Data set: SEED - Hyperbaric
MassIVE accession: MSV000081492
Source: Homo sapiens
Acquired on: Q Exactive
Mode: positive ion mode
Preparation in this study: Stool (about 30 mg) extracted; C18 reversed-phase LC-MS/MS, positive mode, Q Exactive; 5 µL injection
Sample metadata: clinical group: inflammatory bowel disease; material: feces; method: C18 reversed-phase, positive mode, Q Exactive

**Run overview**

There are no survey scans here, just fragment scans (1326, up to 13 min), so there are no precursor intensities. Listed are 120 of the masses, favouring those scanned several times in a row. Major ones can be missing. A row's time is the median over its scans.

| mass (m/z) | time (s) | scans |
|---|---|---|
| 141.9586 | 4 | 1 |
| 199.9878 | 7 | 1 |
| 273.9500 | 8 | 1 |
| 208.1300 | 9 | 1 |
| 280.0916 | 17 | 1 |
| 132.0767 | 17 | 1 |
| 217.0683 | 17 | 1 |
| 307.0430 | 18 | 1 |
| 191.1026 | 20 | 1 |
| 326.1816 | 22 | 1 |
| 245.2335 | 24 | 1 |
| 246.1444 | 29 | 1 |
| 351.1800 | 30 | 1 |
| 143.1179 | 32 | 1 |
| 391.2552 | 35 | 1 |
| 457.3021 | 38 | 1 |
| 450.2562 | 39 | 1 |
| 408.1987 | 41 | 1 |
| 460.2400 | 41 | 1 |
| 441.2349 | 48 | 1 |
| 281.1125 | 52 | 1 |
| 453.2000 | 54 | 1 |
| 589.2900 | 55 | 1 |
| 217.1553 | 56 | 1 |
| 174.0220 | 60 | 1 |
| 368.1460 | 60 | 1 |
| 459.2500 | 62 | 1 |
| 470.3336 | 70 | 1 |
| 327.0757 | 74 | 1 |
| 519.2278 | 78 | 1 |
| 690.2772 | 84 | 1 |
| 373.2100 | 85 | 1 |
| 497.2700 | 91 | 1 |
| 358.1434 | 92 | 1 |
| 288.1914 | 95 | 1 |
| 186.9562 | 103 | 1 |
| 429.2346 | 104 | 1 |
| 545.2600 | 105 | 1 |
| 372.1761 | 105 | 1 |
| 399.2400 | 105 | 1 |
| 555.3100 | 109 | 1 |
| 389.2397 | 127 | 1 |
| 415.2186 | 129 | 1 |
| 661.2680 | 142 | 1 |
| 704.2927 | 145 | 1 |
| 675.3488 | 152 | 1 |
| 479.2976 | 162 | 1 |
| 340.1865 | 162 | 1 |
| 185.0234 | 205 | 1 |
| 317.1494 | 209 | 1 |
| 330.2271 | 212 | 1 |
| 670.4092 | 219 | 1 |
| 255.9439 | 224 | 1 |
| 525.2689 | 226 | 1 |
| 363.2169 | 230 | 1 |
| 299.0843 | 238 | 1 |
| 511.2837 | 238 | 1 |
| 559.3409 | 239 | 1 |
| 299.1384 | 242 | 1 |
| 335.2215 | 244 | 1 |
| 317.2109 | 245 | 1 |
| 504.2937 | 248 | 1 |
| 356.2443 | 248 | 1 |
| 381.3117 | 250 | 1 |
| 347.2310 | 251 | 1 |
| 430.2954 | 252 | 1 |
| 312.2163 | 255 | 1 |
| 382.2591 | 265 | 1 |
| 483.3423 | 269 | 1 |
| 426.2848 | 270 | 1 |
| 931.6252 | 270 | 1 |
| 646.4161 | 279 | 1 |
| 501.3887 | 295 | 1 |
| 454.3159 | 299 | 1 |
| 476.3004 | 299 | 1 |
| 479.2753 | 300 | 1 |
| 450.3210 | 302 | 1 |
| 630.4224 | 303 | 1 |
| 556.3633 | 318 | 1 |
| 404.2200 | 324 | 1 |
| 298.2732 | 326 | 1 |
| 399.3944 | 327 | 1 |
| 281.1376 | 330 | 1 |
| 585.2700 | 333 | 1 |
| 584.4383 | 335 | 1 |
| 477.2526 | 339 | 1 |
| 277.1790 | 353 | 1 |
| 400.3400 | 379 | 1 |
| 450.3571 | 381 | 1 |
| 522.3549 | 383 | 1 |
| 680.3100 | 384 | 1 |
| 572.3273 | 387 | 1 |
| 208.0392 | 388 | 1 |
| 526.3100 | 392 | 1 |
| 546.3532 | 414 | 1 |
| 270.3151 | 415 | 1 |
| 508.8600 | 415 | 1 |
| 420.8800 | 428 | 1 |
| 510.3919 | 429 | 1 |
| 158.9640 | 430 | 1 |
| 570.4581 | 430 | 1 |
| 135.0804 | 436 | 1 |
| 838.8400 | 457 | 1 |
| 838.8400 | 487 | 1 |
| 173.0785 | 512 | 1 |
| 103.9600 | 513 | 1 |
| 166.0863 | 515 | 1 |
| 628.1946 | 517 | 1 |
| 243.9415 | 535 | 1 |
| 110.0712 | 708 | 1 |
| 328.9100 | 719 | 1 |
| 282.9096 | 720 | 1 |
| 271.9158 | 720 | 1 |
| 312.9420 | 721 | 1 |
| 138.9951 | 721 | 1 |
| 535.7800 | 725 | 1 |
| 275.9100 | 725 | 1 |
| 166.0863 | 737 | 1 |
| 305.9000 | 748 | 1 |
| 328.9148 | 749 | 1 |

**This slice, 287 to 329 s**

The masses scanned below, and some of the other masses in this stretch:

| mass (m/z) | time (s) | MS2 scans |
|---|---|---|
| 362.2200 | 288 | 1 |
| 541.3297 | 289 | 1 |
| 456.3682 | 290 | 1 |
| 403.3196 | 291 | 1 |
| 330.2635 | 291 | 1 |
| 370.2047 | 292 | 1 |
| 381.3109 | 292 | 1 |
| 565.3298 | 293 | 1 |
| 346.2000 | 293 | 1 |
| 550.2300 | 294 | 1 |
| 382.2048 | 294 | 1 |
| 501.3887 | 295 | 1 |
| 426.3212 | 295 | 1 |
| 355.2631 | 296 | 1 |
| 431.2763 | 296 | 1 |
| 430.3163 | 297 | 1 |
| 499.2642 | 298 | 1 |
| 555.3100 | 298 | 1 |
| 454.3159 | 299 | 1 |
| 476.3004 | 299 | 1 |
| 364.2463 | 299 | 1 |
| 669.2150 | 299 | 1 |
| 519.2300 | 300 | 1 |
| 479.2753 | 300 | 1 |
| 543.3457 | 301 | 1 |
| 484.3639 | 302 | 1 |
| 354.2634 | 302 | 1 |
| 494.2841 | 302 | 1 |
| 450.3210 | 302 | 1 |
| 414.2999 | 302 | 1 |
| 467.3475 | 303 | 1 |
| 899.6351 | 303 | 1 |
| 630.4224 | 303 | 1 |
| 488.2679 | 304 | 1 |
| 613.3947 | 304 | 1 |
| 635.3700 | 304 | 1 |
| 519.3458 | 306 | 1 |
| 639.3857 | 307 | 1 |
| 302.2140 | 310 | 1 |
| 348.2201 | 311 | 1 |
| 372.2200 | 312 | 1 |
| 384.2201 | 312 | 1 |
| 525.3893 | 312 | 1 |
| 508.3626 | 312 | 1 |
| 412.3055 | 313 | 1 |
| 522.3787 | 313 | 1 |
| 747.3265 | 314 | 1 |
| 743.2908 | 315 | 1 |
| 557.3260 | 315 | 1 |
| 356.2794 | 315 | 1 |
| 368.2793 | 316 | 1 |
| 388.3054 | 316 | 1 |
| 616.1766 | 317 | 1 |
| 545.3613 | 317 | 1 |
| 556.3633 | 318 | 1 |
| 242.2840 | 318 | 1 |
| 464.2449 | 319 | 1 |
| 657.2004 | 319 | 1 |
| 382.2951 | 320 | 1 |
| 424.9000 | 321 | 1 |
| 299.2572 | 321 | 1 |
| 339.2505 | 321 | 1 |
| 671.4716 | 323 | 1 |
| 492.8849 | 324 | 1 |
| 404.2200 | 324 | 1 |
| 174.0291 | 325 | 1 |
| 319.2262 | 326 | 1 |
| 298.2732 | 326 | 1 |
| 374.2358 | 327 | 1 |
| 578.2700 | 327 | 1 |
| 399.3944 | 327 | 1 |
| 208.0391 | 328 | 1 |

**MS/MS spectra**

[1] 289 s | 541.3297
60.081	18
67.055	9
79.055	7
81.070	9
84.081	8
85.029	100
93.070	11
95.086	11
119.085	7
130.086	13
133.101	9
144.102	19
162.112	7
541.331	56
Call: By mass alone: 144.102 C7H14NO2+, 133.101 C10H13+, 130.086 C6H12NO2+, 119.085 C9H11+, 95.086 C7H11+, 93.070 C7H9+, 85.029 C4H5O2+, 84.081 C5H10N+, 81.070 C6H9+, 79.055 C6H7+, 67.055 C5H7+, 60.081 C3H10N+. Formula candidates: C28H49N2O6S+ 0.32. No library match.

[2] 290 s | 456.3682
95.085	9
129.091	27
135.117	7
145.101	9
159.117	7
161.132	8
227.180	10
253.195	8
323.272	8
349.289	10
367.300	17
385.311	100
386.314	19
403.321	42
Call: The ion is C26H50NO5+.
Peak formulas, by exact mass: 95.085 C7H11+; 129.091 C7H13O2+; 135.117 C10H15+; 145.101 C11H13+; 159.117 C12H15+; 161.132 C12H17+; 227.180 C17H23+; 323.272 C24H35+; 367.300 C26H39O+; 385.311 C26H41O2+; 403.321 C26H43O3+

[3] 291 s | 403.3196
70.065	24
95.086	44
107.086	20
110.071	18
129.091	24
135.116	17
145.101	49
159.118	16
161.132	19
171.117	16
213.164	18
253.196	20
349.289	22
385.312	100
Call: The ion is best explained as C26H43O3+.
Peak formulas, by exact mass: 95.086 C7H11+; 107.086 C8H11+; 129.091 C7H13O2+; 135.116 C10H15+; 145.101 C11H13+; 159.118 C12H15+; 161.132 C12H17+; 171.117 C13H15+; 213.164 C16H21+; 349.289 C26H37+; 385.312 C26H41O2+

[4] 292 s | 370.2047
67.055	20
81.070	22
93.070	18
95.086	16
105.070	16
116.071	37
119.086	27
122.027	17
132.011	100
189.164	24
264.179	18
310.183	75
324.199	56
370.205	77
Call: Likely formula C19H31NO4S ([M+H]+, ion C19H32NO4S+).
Peak formulas, by exact mass: 67.055 C5H7+; 81.070 C6H9+; 93.070 C7H9+; 95.086 C7H11+; 105.070 C8H9+; 116.071 C5H10NO2+; 119.086 C9H11+; 122.027 C3H8NO2S+; 132.011 C4H6NO2S+; 189.164 C14H21+; 310.183 C17H28NO2S+; 324.199 C18H30NO2S+; 370.205 C19H32NO4S+ (precursor)

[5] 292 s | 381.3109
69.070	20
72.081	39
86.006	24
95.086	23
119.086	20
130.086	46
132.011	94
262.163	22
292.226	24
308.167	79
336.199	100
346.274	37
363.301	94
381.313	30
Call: Best ion formula, uncertain: C22H41N2O3+.
Peak formulas, by exact mass: 69.070 C5H9+; 72.081 C4H10N+; 95.086 C7H11+; 119.086 C9H11+; 130.086 C6H12NO2+; 346.274 C22H36NO2+; 363.301 C22H39N2O2+; 381.313 C22H41N2O3+ (precursor)

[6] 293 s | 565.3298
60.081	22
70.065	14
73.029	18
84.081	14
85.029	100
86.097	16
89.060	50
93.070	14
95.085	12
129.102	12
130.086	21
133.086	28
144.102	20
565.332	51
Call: By mass alone: 144.102 C7H14NO2+, 133.086 C6H13O3+, 130.086 C6H12NO2+, 129.102 C6H13N2O+, 95.085 C7H11+, 93.070 C7H9+, 89.060 C4H9O2+, 86.097 C5H12N+, 85.029 C4H5O2+, 84.081 C5H10N+, 73.029 C3H5O2+, 70.065 C4H8N+, 60.081 C3H10N+. Formula candidates: C30H49N2O6S+ 0.12. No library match.

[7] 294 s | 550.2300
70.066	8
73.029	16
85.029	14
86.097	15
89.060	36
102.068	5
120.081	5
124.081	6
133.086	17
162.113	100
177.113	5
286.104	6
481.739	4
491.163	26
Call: By mass alone: 162.113 C7H16NO3+, 133.086 C6H13O3+, 120.081 C8H10N+, 89.060 C4H9O2+, 86.097 C5H12N+, 85.029 C4H5O2+, 73.029 C3H5O2+, 70.066 C4H8N+. No confident formula. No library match.

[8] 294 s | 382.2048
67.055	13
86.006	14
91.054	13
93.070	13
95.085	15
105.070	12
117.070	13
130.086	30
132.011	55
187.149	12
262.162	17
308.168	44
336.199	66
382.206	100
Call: Likely formula C20H31NO4S ([M+H]+, ion C20H32NO4S+).
Peak formulas, by exact mass: 67.055 C5H7+; 86.006 C3H4NS+; 91.054 C7H7+; 93.070 C7H9+; 95.085 C7H11+; 105.070 C8H9+; 117.070 C9H9+; 130.086 C6H12NO2+; 132.011 C4H6NO2S+; 187.149 C14H19+; 262.162 C16H24NS+; 308.168 C17H26NO2S+; 336.199 C19H30NO2S+; 382.206 C20H32NO4S+ (precursor)

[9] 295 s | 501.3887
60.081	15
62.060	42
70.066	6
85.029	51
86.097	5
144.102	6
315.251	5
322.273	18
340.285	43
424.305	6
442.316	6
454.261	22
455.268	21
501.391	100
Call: Precursor loses C3H9N to 442.316. By mass alone: 144.102 C7H14NO2+, 86.097 C5H12N+, 85.029 C4H5O2+, 70.066 C4H8N+, 62.060 C2H8NO+, 60.081 C3H10N+. Formula candidates: C27H53N2O6+ 0.15. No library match.

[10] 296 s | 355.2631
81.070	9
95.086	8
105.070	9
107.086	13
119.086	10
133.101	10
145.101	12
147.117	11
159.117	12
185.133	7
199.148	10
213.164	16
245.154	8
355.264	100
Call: The ion is C24H35O2+. Likely class: Steroids and steroid derivatives.
Peak formulas, by exact mass: 81.070 C6H9+; 95.086 C7H11+; 105.070 C8H9+; 107.086 C8H11+; 119.086 C9H11+; 133.101 C10H13+; 145.101 C11H13+; 147.117 C11H15+; 159.117 C12H15+; 185.133 C14H17+; 199.148 C15H19+; 213.164 C16H21+; 245.154 C16H21O2+; 355.264 C24H35O2+ (precursor)

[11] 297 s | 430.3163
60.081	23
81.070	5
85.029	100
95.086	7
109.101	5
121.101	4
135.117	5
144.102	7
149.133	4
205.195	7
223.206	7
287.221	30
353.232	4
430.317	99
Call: Lipid: CAR 16:1;O2 (C23H43NO6, [M+H]+).
Peak formulas, by exact mass: 60.081 C3H10N+; 81.070 C6H9+; 85.029 C4H5O2+; 95.086 C7H11+; 109.101 C8H13+; 135.117 C10H15+; 144.102 C7H14NO2+; 205.195 C15H25+; 223.206 C15H27O+; 287.221 C16H31O4+; 430.317 C23H44NO6+ (precursor)

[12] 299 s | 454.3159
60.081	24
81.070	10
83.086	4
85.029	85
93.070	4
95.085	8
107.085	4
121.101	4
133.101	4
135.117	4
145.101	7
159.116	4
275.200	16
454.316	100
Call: [M+H]+ of CAR 18:3;O2, C25H43NO6 (rule-based lipid annotation).
Peak formulas, by exact mass: 60.081 C3H10N+; 81.070 C6H9+; 83.086 C6H11+; 85.029 C4H5O2+; 93.070 C7H9+; 95.085 C7H11+; 107.085 C8H11+; 121.101 C9H13+; 133.101 C10H13+; 135.117 C10H15+; 145.101 C11H13+; 159.116 C12H15+; 275.200 C18H27O2+; 454.316 C25H44NO6+ (precursor)

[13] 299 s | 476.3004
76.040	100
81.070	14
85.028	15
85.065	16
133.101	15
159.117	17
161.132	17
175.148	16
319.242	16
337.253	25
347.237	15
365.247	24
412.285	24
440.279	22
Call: Level 3: related to the [M+H-H2O]+ ion of glycohyocholic acid, CC(CCC(=O)NCC(=O)O)C1CCC2C3C(O)C(O)C4CC(O)CCC4(C)C3CCC12C, with +CO (+27.9949 Da). 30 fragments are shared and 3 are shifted. Ion formula C27H42NO6+. The formula is firmer than the structure.
Peak formulas, by exact mass: 76.040 C2H6NO2+; 81.070 C6H9+; 85.065 C5H9O+; 133.101 C10H13+; 159.117 C12H15+; 161.132 C12H17+; 175.148 C13H19+; 319.242 C24H31+; 337.253 C24H33O+; 347.237 C25H31O+; 365.247 C25H33O2+; 412.285 C26H38NO3+; 440.279 C27H38NO4+

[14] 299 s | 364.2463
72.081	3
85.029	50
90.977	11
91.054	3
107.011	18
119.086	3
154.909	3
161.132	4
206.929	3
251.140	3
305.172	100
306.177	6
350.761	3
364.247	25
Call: A weak lead: CAR 12:1, C19H35NO4, [M+Na]+. This ion alone may not settle the call.
Peak formulas, by exact mass: 85.029 C4H5O2+; 107.011 C4H4NaO2+; 305.172 C16H26NaO4+; 364.247 C19H35NNaO4+ (precursor)

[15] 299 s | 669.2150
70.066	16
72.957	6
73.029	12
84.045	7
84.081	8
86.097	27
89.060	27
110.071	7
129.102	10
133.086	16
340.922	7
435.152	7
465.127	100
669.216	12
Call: By mass alone: 133.086 C6H13O3+, 129.102 C6H13N2O+, 110.071 C5H8N3+, 89.060 C4H9O2+, 86.097 C5H12N+, 84.081 C5H10N+, 84.045 C4H6NO+, 73.029 C3H5O2+, 70.066 C4H8N+. No confident formula. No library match.

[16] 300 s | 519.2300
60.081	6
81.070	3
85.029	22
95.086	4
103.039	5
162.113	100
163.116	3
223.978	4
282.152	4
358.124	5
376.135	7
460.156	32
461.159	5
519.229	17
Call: Precursor loses C3H9N to 460.156. By mass alone: 162.113 C7H16NO3+, 103.039 C4H7O3+, 85.029 C4H5O2+, 60.081 C3H10N+. No confident formula. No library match.

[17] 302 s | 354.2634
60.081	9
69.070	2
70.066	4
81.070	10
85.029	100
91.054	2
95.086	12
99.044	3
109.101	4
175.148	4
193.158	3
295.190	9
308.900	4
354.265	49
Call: Fragments are those of a acylcarnitine. Mass fits CAR 13:2, C20H35NO4, as [M+H]+.
Peak formulas, by exact mass: 60.081 C3H10N+; 81.070 C6H9+; 85.029 C4H5O2+; 95.086 C7H11+; 109.101 C8H13+; 295.190 C17H27O4+; 354.265 C20H36NO4+ (precursor)

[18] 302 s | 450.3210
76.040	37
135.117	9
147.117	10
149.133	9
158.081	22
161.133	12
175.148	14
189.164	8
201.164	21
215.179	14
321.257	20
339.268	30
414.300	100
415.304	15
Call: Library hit: Glycoursodeoxycholic acid; C26H43NO5; [M+H]+; OC(=O)CNC(=O)CCC(C)C1CCC2C3C(O)CC4CC(O)CCC4(C)C3CCC12C. Regioisomers cannot be ruled out by MS2.
Peak formulas, by exact mass: 76.040 C2H6NO2+; 135.117 C10H15+; 147.117 C11H15+; 149.133 C11H17+; 158.081 C7H12NO3+ (piece *C(C)CCC(=O)NCC(=O)O); 161.133 C12H17+; 175.148 C13H19+; 189.164 C14H21+; 201.164 C15H21+; 215.179 C16H23+; 321.257 C24H33+; 339.268 C24H35O+; 414.300 C26H40NO3+

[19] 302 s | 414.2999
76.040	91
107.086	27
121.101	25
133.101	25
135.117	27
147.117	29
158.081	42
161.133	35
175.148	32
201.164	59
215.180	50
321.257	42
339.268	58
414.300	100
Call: Elutes with scan 18, and together they fit one molecule, C26H43NO5, as [M+H]+ there and [M+H-2H2O]+ here. The ion is then C26H40NO3+.
Peak formulas, by exact mass: 76.040 C2H6NO2+; 107.086 C8H11+; 121.101 C9H13+; 133.101 C10H13+; 135.117 C10H15+; 147.117 C11H15+; 158.081 C7H12NO3+; 161.133 C12H17+; 175.148 C13H19+; 201.164 C15H21+; 215.180 C16H23+; 321.257 C24H33+; 339.268 C24H35O+; 414.300 C26H40NO3+ (precursor)

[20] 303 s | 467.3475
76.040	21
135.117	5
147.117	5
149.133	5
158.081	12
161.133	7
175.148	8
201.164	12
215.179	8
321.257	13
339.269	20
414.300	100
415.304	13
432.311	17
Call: Appears at about the same time as scan 18, and together they fit one molecule, C26H43NO5, as [M+H]+ there and [M+NH4]+ here. Tentative: Glycoursodeoxycholic acid (C26H43NO5, [M+NH4]+), CC(CCC(=O)NCC(=O)O)C1CCC2C3C(O)CC4CC(O)CCC4(C)C3CCC12C, or a close isomer.
Peak formulas, by exact mass: 76.040 C2H6NO2+; 147.117 C11H15+; 149.133 C11H17+; 158.081 C7H12NO3+; 161.133 C12H17+; 175.148 C13H19+; 201.164 C15H21+; 215.179 C16H23+; 321.257 C24H33+; 339.269 C24H35O+; 414.300 C26H40NO3+; 432.311 C26H42NO4+

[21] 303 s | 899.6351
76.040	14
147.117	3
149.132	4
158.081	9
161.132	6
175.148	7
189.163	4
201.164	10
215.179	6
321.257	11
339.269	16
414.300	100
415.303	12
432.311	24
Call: Appears at about the same time as scan 18, and the two masses fit one molecule, C26H43NO5, as [M+H]+ there and [2M+H]+ here. So this ion is probably C52H87N2O10+.
Peak formulas, by exact mass: 76.040 C2H6NO2+; 158.081 C7H12NO3+; 161.132 C12H17+; 175.148 C13H19+; 189.163 C14H21+; 201.164 C15H21+; 215.179 C16H23+; 321.257 C24H33+; 339.269 C24H35O+; 414.300 C26H40NO3+; 432.311 C26H42NO4+

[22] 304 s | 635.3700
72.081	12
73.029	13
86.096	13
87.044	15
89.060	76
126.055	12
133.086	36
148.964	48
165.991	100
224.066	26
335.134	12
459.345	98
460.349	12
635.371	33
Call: By mass alone: 133.086 C6H13O3+, 126.055 C6H8NO2+, 89.060 C4H9O2+, 87.044 C4H7O2+, 86.096 C5H12N+, 73.029 C3H5O2+, 72.081 C4H10N+. No confident formula. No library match.

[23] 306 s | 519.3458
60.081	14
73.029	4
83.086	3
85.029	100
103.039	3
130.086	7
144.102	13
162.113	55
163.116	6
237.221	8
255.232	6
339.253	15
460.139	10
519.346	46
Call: By mass alone: 162.113 C7H16NO3+, 144.102 C7H14NO2+, 130.086 C6H12NO2+, 85.029 C4H5O2+, 60.081 C3H10N+. Formula candidates: C26H51N2O6S+ 0.49. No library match.

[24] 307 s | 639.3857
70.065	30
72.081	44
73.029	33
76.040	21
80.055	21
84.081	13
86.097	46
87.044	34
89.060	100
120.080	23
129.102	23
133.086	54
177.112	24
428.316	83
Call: By mass alone: 133.086 C6H13O3+, 129.102 C6H13N2O+, 120.080 C8H10N+, 89.060 C4H9O2+, 87.044 C4H7O2+, 86.097 C5H12N+, 84.081 C5H10N+, 76.040 C2H6NO2+, 73.029 C3H5O2+, 72.081 C4H10N+, 70.065 C4H8N+. Formula candidates: C33H55N2O10+ 0.12. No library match.

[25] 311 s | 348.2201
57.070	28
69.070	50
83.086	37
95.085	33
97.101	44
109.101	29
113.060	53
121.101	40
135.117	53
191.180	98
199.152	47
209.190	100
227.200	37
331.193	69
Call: The ion is C17H34NO4S+.
Peak formulas, by exact mass: 57.070 C4H9+; 69.070 C5H9+; 83.086 C6H11+; 95.085 C7H11+; 97.101 C7H13+; 109.101 C8H13+; 113.060 C6H9O2+; 121.101 C9H13+; 135.117 C10H15+; 191.180 C14H23+; 199.152 C12H23S+; 209.190 C14H25O+; 227.200 C14H27O2+; 331.193 C17H31O4S+

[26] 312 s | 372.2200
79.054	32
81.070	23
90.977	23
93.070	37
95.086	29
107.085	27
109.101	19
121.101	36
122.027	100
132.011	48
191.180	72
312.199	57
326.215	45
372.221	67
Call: Likely formula C19H33NO4S ([M+H]+, ion C19H34NO4S+).
Peak formulas, by exact mass: 79.054 C6H7+; 81.070 C6H9+; 93.070 C7H9+; 95.086 C7H11+; 107.085 C8H11+; 109.101 C8H13+; 121.101 C9H13+; 122.027 C3H8NO2S+; 132.011 C4H6NO2S+; 191.180 C14H23+; 312.199 C17H30NO2S+; 326.215 C18H32NO2S+; 372.221 C19H34NO4S+ (precursor)

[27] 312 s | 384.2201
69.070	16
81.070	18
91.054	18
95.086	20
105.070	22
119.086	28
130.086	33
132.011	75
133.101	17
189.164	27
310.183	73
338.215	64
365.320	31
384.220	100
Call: Likely formula C20H33NO4S ([M+H]+, ion C20H34NO4S+).
Peak formulas, by exact mass: 69.070 C5H9+; 81.070 C6H9+; 91.054 C7H7+; 95.086 C7H11+; 105.070 C8H9+; 119.086 C9H11+; 130.086 C6H12NO2+; 132.011 C4H6NO2S+; 133.101 C10H13+; 189.164 C14H21+; 310.183 C17H28NO2S+; 338.215 C19H32NO2S+; 384.220 C20H34NO4S+ (precursor)

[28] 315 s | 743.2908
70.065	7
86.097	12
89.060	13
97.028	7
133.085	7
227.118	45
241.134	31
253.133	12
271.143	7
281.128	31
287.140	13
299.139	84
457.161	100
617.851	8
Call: Best ion formula, uncertain: C39H43N4O11+.
Peak formulas, by exact mass: 70.065 C4H8N+; 86.097 C5H12N+; 97.028 C5H5O2+; 227.118 C14H15N2O+; 241.134 C15H17N2O+; 253.133 C16H17N2O+; 271.143 C16H19N2O2+; 281.128 C17H17N2O2+; 299.139 C17H19N2O3+; 457.161 C23H25N2O8+

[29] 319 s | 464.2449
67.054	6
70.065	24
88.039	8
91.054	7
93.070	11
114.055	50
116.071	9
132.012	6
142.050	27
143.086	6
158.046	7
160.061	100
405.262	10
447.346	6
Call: By mass alone: 160.061 C6H10NO4+, 143.086 C11H11+, 142.050 C6H8NO3+, 116.071 C5H10NO2+, 114.055 C5H8NO2+, 93.070 C7H9+, 91.054 C7H7+, 88.039 C3H6NO2+, 70.065 C4H8N+, 67.054 C5H7+. Formula candidates: C25H38NO5S+ 0.09. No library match.

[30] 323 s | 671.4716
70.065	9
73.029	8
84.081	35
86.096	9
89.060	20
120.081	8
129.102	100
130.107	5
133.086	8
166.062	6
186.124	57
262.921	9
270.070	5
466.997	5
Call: Likely formula C33H62N6O8 ([M+H]+, ion C33H63N6O8+). Likely class: Polypeptides.
Peak formulas, by exact mass: 70.065 C4H8N+; 73.029 C3H5O2+; 84.081 C5H10N+; 86.096 C5H12N+; 120.081 C8H10N+; 129.102 C6H13N2O+; 186.124 C8H16N3O2+

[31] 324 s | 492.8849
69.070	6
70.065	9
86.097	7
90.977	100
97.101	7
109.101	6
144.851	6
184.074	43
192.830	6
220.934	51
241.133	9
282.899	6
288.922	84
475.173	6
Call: Reads as inorganic or metal-containing ion.

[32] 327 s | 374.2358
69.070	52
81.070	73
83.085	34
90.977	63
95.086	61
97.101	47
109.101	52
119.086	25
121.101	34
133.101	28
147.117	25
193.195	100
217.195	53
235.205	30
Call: Likely formula C19H35NO4S ([M+H]+, ion C19H36NO4S+).
Peak formulas, by exact mass: 69.070 C5H9+; 81.070 C6H9+; 83.085 C6H11+; 95.086 C7H11+; 97.101 C7H13+; 109.101 C8H13+; 119.086 C9H11+; 121.101 C9H13+; 133.101 C10H13+; 147.117 C11H15+; 193.195 C14H25+; 217.195 C16H25+; 235.205 C16H27O+
Structure candidates for C19H35NO4S [M+H]+, most likely first: CCCCCCC=CCCCCCC(CC(=O)O)SCC(N)C(=O)O (in silico) 10%; something else 90%

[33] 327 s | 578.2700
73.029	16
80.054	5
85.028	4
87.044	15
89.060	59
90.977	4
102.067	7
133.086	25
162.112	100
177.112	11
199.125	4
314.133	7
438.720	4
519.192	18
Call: By mass alone: 162.112 C7H16NO3+, 133.086 C6H13O3+, 89.060 C4H9O2+, 87.044 C4H7O2+, 73.029 C3H5O2+. Formula candidates: C28H40N3O10+ 0.18. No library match.

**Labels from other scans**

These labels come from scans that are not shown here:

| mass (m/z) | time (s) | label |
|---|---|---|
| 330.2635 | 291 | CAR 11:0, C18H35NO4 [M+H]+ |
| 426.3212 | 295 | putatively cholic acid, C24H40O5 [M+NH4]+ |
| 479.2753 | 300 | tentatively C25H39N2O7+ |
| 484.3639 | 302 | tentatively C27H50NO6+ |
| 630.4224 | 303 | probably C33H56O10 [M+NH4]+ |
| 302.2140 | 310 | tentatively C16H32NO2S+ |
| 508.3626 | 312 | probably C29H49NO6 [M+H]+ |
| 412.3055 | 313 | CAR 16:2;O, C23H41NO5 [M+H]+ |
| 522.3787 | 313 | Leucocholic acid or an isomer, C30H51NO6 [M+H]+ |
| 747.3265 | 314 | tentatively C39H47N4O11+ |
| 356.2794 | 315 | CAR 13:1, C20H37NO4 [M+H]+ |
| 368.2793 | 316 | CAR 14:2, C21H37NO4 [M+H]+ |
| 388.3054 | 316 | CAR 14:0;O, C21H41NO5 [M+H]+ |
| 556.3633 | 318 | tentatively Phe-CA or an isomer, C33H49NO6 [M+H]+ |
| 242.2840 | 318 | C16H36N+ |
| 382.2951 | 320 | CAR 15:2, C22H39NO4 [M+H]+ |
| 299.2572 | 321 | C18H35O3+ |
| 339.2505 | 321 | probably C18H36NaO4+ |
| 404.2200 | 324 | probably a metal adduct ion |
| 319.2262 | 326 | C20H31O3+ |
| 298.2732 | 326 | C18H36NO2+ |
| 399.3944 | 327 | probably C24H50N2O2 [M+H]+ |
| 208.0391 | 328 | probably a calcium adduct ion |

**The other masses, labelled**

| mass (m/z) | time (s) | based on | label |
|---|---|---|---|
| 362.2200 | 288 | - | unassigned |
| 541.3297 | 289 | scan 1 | unassigned |
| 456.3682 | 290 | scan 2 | C26H50NO5+ |
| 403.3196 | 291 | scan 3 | C26H43O3+ |
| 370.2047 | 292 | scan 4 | probably C19H31NO4S [M+H]+ |
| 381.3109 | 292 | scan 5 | tentatively C22H41N2O3+ |
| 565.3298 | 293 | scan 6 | unassigned |
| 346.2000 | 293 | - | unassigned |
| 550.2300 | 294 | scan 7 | unassigned |
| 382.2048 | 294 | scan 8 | probably C20H31NO4S [M+H]+ |
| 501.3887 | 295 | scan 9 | unassigned |
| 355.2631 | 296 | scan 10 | C24H35O2+ |
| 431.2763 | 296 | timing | probably [M+Na]+ of the molecule that gives 426.3212 (putatively cholic acid) |
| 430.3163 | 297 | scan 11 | CAR 16:1;O2, C23H43NO6 [M+H]+ |
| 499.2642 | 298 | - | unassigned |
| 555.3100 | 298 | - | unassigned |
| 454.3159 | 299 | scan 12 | CAR 18:3;O2, C25H43NO6 [M+H]+ |
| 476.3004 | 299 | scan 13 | C27H42NO6+ |
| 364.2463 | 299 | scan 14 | tentatively CAR 12:1, C19H35NO4 [M+Na]+ |
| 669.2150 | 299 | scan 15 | unassigned |
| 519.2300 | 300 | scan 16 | unassigned |
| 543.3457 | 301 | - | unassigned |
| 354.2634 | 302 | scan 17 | CAR 13:2, C20H35NO4 [M+H]+ |
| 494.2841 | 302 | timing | probably [M+2Na-H]+ of the molecule that gives 450.3210 (putatively Glycoursodeoxycholic acid) |
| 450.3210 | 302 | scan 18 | putatively Glycoursodeoxycholic acid, C26H43NO5 [M+H]+ |
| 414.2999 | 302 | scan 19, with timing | probably [M+H-2H2O]+ of the molecule that gives 450.3210 (putatively Glycoursodeoxycholic acid) |
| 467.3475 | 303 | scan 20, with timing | probably [M+NH4]+ of the molecule that gives 450.3210 (putatively Glycoursodeoxycholic acid) |
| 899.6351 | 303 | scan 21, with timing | probably [2M+H]+ of the molecule that gives 450.3210 (putatively Glycoursodeoxycholic acid) |
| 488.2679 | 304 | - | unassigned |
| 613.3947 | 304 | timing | probably [M+H]+ of the molecule that gives 630.4224 (C33H56O10) |
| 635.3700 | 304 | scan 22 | unassigned |
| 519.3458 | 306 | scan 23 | unassigned |
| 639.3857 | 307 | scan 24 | unassigned |
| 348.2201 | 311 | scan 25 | C17H34NO4S+ |
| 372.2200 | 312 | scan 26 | probably C19H33NO4S [M+H]+ |
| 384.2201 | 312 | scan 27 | probably C20H33NO4S [M+H]+ |
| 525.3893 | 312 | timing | probably [M+NH4]+ of the molecule that gives 508.3626 (C29H49NO6) |
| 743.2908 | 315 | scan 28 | tentatively C39H43N4O11+ |
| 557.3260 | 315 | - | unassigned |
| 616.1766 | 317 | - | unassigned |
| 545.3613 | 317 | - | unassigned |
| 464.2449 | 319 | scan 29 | unassigned |
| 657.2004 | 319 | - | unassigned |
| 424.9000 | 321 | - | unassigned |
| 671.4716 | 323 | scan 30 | probably C33H62N6O8 [M+H]+ |
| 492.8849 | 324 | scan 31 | probably an inorganic or metal-containing ion |
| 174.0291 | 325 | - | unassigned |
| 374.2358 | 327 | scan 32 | probably C19H35NO4S [M+H]+ |
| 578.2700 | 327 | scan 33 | unassigned |

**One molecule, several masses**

- At 295 s, 2 masses probably come from one molecule, putatively cholic acid (C24H40O5): 426.3212 [M+NH4]+ and 431.2763 [M+Na]+.
- At 302 s, 5 masses probably come from one molecule, putatively Glycoursodeoxycholic acid (C26H43NO5): 450.3210 [M+H]+, 467.3475 [M+NH4]+, 414.2999 [M+H-2H2O]+, 494.2841 [M+2Na-H]+ and 899.6351 [2M+H]+.
- At 303 s, 2 masses probably come from one molecule, C33H56O10: 630.4224 [M+NH4]+ and 613.3947 [M+H]+.
- At 312 s, 2 masses probably come from one molecule, C29H49NO6: 508.3626 [M+H]+ and 525.3893 [M+NH4]+.